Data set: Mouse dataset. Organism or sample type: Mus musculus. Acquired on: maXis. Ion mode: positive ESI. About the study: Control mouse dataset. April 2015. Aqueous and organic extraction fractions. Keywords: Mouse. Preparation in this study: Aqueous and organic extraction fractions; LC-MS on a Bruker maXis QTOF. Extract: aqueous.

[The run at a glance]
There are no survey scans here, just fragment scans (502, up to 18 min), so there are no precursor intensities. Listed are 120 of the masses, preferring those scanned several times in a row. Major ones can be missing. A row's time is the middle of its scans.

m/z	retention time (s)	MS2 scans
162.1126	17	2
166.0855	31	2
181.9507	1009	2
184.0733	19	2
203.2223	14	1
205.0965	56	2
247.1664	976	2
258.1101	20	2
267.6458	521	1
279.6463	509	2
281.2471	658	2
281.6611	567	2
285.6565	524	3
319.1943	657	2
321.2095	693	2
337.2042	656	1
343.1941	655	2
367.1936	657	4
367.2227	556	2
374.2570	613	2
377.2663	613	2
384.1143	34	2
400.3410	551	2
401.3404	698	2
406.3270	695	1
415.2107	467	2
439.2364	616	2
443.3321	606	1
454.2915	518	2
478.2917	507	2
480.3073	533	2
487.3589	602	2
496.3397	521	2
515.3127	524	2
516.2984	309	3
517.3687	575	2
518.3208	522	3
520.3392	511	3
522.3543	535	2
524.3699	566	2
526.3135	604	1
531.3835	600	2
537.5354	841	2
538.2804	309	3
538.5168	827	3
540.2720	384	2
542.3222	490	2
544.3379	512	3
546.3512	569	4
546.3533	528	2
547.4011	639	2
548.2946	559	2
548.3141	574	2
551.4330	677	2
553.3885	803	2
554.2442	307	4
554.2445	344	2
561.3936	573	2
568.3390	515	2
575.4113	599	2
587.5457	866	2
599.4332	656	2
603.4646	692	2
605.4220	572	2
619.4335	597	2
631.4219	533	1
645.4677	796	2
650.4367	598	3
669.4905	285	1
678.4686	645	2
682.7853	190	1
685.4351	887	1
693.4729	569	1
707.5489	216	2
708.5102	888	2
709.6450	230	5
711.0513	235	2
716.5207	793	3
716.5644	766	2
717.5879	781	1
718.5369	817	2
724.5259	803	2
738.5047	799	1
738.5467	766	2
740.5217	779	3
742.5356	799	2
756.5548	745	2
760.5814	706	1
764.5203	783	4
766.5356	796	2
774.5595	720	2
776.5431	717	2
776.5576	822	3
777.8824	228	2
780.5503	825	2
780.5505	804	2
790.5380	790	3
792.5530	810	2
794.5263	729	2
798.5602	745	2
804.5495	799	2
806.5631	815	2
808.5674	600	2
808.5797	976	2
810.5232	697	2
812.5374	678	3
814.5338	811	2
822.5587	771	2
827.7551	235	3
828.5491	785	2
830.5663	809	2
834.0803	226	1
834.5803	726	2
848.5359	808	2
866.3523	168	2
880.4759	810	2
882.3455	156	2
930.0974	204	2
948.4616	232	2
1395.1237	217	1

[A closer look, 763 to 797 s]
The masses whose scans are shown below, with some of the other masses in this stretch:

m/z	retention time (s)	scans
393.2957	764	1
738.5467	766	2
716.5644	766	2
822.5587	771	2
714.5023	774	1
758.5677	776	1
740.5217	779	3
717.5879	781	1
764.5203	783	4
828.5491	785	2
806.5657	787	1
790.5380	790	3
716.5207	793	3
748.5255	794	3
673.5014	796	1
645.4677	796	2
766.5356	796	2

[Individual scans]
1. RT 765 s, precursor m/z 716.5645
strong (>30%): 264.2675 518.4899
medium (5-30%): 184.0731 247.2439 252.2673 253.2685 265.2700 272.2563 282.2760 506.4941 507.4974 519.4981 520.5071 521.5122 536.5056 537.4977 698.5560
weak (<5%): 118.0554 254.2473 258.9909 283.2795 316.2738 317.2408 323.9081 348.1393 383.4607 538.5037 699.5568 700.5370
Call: Tentative: HexCer 34:1;O3 (C40H77NO9, [M+H]+).
Peaks: 698.5560: C40H76NO8+ (H2O lost); 536.5056: C34H66NO3+ (C6H12O6 lost); 520.5071: C34H66NO2+ (C6H12O7 lost); 518.4899: C34H64NO2+ (C6H14O7 lost); 506.4941: C33H64NO2+; 282.2760: C18H36NO+; 272.2563: C16H34NO2+; 264.2675: C18H34N+; 252.2673: C17H34N+

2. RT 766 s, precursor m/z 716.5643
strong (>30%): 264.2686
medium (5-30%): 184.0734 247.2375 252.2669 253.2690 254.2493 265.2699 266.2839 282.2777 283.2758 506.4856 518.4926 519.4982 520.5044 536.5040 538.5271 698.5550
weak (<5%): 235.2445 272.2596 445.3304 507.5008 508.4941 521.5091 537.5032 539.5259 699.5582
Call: C40H77NO9, [M+H]+: HexCer 34:1;O3 or an isomer (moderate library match). Only the total of carbons and double bonds is known.
Peaks: 536.5040: C34H66NO3+ (C6H12O6 lost); 520.5044: C34H66NO2+ (C6H12O7 lost); 518.4926: C34H64NO2+ (C6H14O7 lost); 282.2777: C18H36NO+; 264.2686: C18H34N+; 252.2669: C17H34N+

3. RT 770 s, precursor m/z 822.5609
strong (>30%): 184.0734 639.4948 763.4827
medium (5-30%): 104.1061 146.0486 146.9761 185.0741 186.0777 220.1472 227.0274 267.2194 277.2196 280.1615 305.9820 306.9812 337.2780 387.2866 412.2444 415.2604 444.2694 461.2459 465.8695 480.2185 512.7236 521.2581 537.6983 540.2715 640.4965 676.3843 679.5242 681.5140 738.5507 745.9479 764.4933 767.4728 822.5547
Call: Best ion formula, uncertain: C44H82NNaO9P+. (p = 0.58).
Peaks: 822.5547: precursor; 764.4933: C41H74NaO9P+•; 763.4827: C41H73NaO9P+ (C3H9N lost); 540.2715: C25H44NNaO8P+; 227.0274: C4H13NaO7P+; 104.1061: C5H14NO+

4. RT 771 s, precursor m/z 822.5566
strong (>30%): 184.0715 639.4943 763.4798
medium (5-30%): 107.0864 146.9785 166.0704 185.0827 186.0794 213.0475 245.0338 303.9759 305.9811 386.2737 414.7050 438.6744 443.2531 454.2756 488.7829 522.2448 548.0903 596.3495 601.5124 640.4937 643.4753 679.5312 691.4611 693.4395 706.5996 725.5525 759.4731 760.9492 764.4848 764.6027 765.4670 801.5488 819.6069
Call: A weak lead: PC 38:6;O, C46H80NO9P, [M+H]+. A better scan would help confirm this. (p = 0.67).
Peaks: 706.5996: C43H80NO6+ (C3HO3P lost); 693.4395: C38H64NO8P+•; 679.5312: C44H71O5+; 596.3495: C32H53O8P+•; 245.0338: C13H10O3P+; 185.0827: C12H11NO+•; 166.0704: C5H12NO5+; 146.9785: C3HNO6+•; 107.0864: C8H11+

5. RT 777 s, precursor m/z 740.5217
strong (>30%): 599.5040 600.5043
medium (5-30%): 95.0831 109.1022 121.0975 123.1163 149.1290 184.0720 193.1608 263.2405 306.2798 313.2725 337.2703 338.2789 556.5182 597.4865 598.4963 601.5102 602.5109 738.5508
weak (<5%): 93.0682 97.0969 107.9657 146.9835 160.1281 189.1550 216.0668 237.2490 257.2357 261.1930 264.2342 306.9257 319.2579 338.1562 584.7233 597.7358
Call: The ion is C41H75NO8P+. (p = 1.00).
Peaks: 599.5040: C39H67O4+ (C2H8NO4P lost); 598.4963: C35H69NO4P+ (C6H6O4 lost); 338.2789: C17H41NO3P+; 337.2703: C21H37O3+; 313.2725: C19H37O3+; 306.2798: C20H36NO+; 123.1163: C9H15+

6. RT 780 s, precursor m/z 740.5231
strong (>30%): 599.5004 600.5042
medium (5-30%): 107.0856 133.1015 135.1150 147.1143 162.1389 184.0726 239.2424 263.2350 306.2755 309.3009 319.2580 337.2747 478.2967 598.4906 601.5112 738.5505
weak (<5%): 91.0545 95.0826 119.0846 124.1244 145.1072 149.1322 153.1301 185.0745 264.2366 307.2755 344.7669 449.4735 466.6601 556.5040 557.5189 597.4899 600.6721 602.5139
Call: The ion is C41H75NO8P+. (p = 1.00).
Peaks: 599.5004: C39H67O4+ (C2H8NO4P lost); 598.4906: C35H69NO4P+ (C6H6O4 lost); 597.4899: C39H65O4+; 263.2350: C18H31O+; 149.1322: C11H17+; 133.1015: C10H13+; 119.0846: C9H11+; 107.0856: C8H11+

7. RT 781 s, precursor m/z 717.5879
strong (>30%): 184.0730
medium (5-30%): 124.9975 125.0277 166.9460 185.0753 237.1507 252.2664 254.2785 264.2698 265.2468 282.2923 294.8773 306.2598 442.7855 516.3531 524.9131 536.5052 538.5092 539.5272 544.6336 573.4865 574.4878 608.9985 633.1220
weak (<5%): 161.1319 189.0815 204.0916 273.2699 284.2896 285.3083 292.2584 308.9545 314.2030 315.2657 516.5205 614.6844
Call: sphingomyelin; SM 35:1;O2; C40H81N2O6P; [M+H]+.
Peaks: 315.2657: C22H35O+; 252.2664: C17H34N+; 161.1319: C12H17+; 124.9975: C4HN2O3+

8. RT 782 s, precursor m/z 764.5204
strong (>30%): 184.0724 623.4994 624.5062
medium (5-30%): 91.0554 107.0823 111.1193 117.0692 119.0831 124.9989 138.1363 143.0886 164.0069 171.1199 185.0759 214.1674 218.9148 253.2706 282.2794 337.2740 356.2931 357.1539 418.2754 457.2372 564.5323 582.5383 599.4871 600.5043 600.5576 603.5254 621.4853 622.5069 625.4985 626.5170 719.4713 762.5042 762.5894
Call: Best ion formula, uncertain: C43H75NO8P+.

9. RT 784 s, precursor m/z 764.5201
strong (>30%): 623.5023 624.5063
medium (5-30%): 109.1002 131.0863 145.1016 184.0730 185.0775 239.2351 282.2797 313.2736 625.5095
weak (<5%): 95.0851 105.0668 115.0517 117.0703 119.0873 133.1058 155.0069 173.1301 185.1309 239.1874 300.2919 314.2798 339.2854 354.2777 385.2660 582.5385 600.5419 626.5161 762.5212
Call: The ion is C43H75NO8P+. (p = 0.99).
Peaks: 623.5023: C41H67O4+ (C2H8NO4P lost); 313.2736: C19H37O3+; 282.2797: C18H36NO+; 239.2351: C16H31O+; 145.1016: C11H13+; 131.0863: C10H11+; 109.1002: C8H13+; 95.0851: C7H11+

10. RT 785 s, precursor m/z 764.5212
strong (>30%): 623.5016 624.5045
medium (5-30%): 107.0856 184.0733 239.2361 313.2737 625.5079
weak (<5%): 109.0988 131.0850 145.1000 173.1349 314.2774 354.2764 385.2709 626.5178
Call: The ion is C43H75NO8P+. (p = 0.99). Class: Glycerophospholipids.
Peaks: 623.5016: C41H67O4+ (C2H8NO4P lost); 313.2737: C19H37O3+; 239.2361: C16H31O+; 131.0850: C10H11+; 107.0856: C8H11+

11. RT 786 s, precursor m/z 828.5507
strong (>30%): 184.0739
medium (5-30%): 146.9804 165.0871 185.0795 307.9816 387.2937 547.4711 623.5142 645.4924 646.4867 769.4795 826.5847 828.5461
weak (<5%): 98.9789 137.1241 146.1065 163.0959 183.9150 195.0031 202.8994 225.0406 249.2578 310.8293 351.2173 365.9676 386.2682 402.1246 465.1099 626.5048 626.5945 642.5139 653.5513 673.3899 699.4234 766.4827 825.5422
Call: The ion is C46H80NNaO8P+. This ion alone may not settle the call. (p = 0.94).
Peaks: 828.5461: precursor; 769.4795: C43H71NaO8P+ (C3H9N lost); 653.5513: C43H73O4+ (C3H7NNaO4P lost); 249.2578: C18H33+; 165.0871: C8H14NaO2+; 146.9804: C2H5NaO4P+

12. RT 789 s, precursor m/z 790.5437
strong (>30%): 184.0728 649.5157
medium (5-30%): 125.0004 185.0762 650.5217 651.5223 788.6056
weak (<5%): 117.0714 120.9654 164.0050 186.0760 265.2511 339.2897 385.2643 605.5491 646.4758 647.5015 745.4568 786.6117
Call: [M+H]+ of PE 40:7, C45H76NO8P. (p = 0.93).
Peaks: 649.5157: C43H69O4+ (C2H8NO4P lost); 265.2511: C18H33O+; 125.0004: C2H6O4P+

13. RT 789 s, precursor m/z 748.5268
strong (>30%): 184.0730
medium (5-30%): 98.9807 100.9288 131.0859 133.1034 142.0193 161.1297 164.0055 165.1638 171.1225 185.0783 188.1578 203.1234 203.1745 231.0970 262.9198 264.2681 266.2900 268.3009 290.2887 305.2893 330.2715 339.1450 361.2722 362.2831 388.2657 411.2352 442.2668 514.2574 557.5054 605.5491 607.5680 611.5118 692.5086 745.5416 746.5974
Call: Best ion formula, uncertain: C43H75NO7P+. (p = 0.79).
Peaks: 692.5086: C41H73O6P+•; 611.5118: C37H72O4P+ (C6H3NO3 lost); 605.5491: C39H73O4+ (C4H2NO3P lost); 442.2668: C23H41NO5P+; 361.2722: C23H37O3+; 268.3009: C18H38N+; 264.2681: C18H34N+; 231.0970: C7H20O6P+; 165.1638: C12H21+; 131.0859: C10H11+

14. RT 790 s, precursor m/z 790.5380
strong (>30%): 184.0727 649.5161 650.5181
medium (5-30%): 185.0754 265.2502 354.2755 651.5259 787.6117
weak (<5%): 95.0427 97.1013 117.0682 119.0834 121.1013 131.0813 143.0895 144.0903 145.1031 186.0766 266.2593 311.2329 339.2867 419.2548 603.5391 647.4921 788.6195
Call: The ion is C45H77NO8P+. (p = 1.00). Class: Glycerophospholipids.
Peaks: 649.5161: C43H69O4+ (C2H8NO4P lost); 339.2867: C21H39O3+; 311.2329: C15H36O4P+; 265.2502: C18H33O+; 121.1013: C9H13+

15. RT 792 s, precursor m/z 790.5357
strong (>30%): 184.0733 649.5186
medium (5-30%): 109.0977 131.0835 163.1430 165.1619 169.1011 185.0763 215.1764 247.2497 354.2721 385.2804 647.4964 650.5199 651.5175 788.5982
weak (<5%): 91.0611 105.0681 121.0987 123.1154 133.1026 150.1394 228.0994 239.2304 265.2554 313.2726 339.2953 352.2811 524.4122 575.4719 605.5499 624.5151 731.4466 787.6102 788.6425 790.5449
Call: The ion is C45H77NO8P+. (p = 1.00).
Peaks: 649.5186: C43H69O4+ (C2H8NO4P lost); 352.2811: C21H38NO3+; 169.1011: C13H13+

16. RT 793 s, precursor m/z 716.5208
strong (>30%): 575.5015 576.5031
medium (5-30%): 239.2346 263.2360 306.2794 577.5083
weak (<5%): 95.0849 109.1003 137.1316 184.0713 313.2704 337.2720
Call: phosphatidylethanolamine; PE 34:2; C39H74NO8P; [M+H]+.
Peaks: 575.5015: C37H67O4+ (C2H8NO4P lost); 337.2720: C21H37O3+; 313.2704: C19H37O3+; 306.2794: C20H36NO+; 263.2360: C18H31O+; 239.2346: C16H31O+; 109.1003: C8H13+; 95.0849: C7H11+

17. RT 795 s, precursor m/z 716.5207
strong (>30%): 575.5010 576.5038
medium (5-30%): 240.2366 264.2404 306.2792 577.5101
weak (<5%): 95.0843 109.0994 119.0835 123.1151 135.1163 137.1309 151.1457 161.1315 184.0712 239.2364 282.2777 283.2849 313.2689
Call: PE 34:2, C39H74NO8P, [M+H]+; phosphatidylethanolamine by its class-specific fragments.
Peaks: 575.5010: C37H67O4+ (C2H8NO4P lost); 306.2792: C20H36NO+; 239.2364: C16H31O+

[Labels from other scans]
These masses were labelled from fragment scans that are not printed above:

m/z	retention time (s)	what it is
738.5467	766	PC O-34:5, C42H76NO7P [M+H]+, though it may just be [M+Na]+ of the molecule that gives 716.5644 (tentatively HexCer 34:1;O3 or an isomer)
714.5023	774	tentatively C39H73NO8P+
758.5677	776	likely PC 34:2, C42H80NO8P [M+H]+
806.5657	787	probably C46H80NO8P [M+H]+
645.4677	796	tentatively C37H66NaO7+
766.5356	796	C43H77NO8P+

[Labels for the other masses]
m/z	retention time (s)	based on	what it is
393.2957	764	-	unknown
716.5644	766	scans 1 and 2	tentatively HexCer 34:1;O3 or an isomer, C40H77NO9 [M+H]+
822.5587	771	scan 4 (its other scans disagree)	tentatively PC 38:6;O, C46H80NO9P [M+H]+
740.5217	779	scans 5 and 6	C41H75NO8P+
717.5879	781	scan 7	SM 35:1;O2, C40H81N2O6P [M+H]+
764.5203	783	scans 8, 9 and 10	tentatively C43H75NO8P+
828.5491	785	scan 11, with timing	probably [M+Na]+ of the molecule that gives 806.5657 (C46H80NO8P)
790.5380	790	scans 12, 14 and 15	PE 40:7, C45H76NO8P [M+H]+
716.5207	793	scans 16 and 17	PE 34:2, C39H74NO8P [M+H]+
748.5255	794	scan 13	tentatively C43H75NO7P+
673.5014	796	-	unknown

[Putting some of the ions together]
- At 787 s, 2 masses probably come from one molecule, C46H80NO8P: 806.5657 [M+H]+ and 828.5491 [M+Na]+.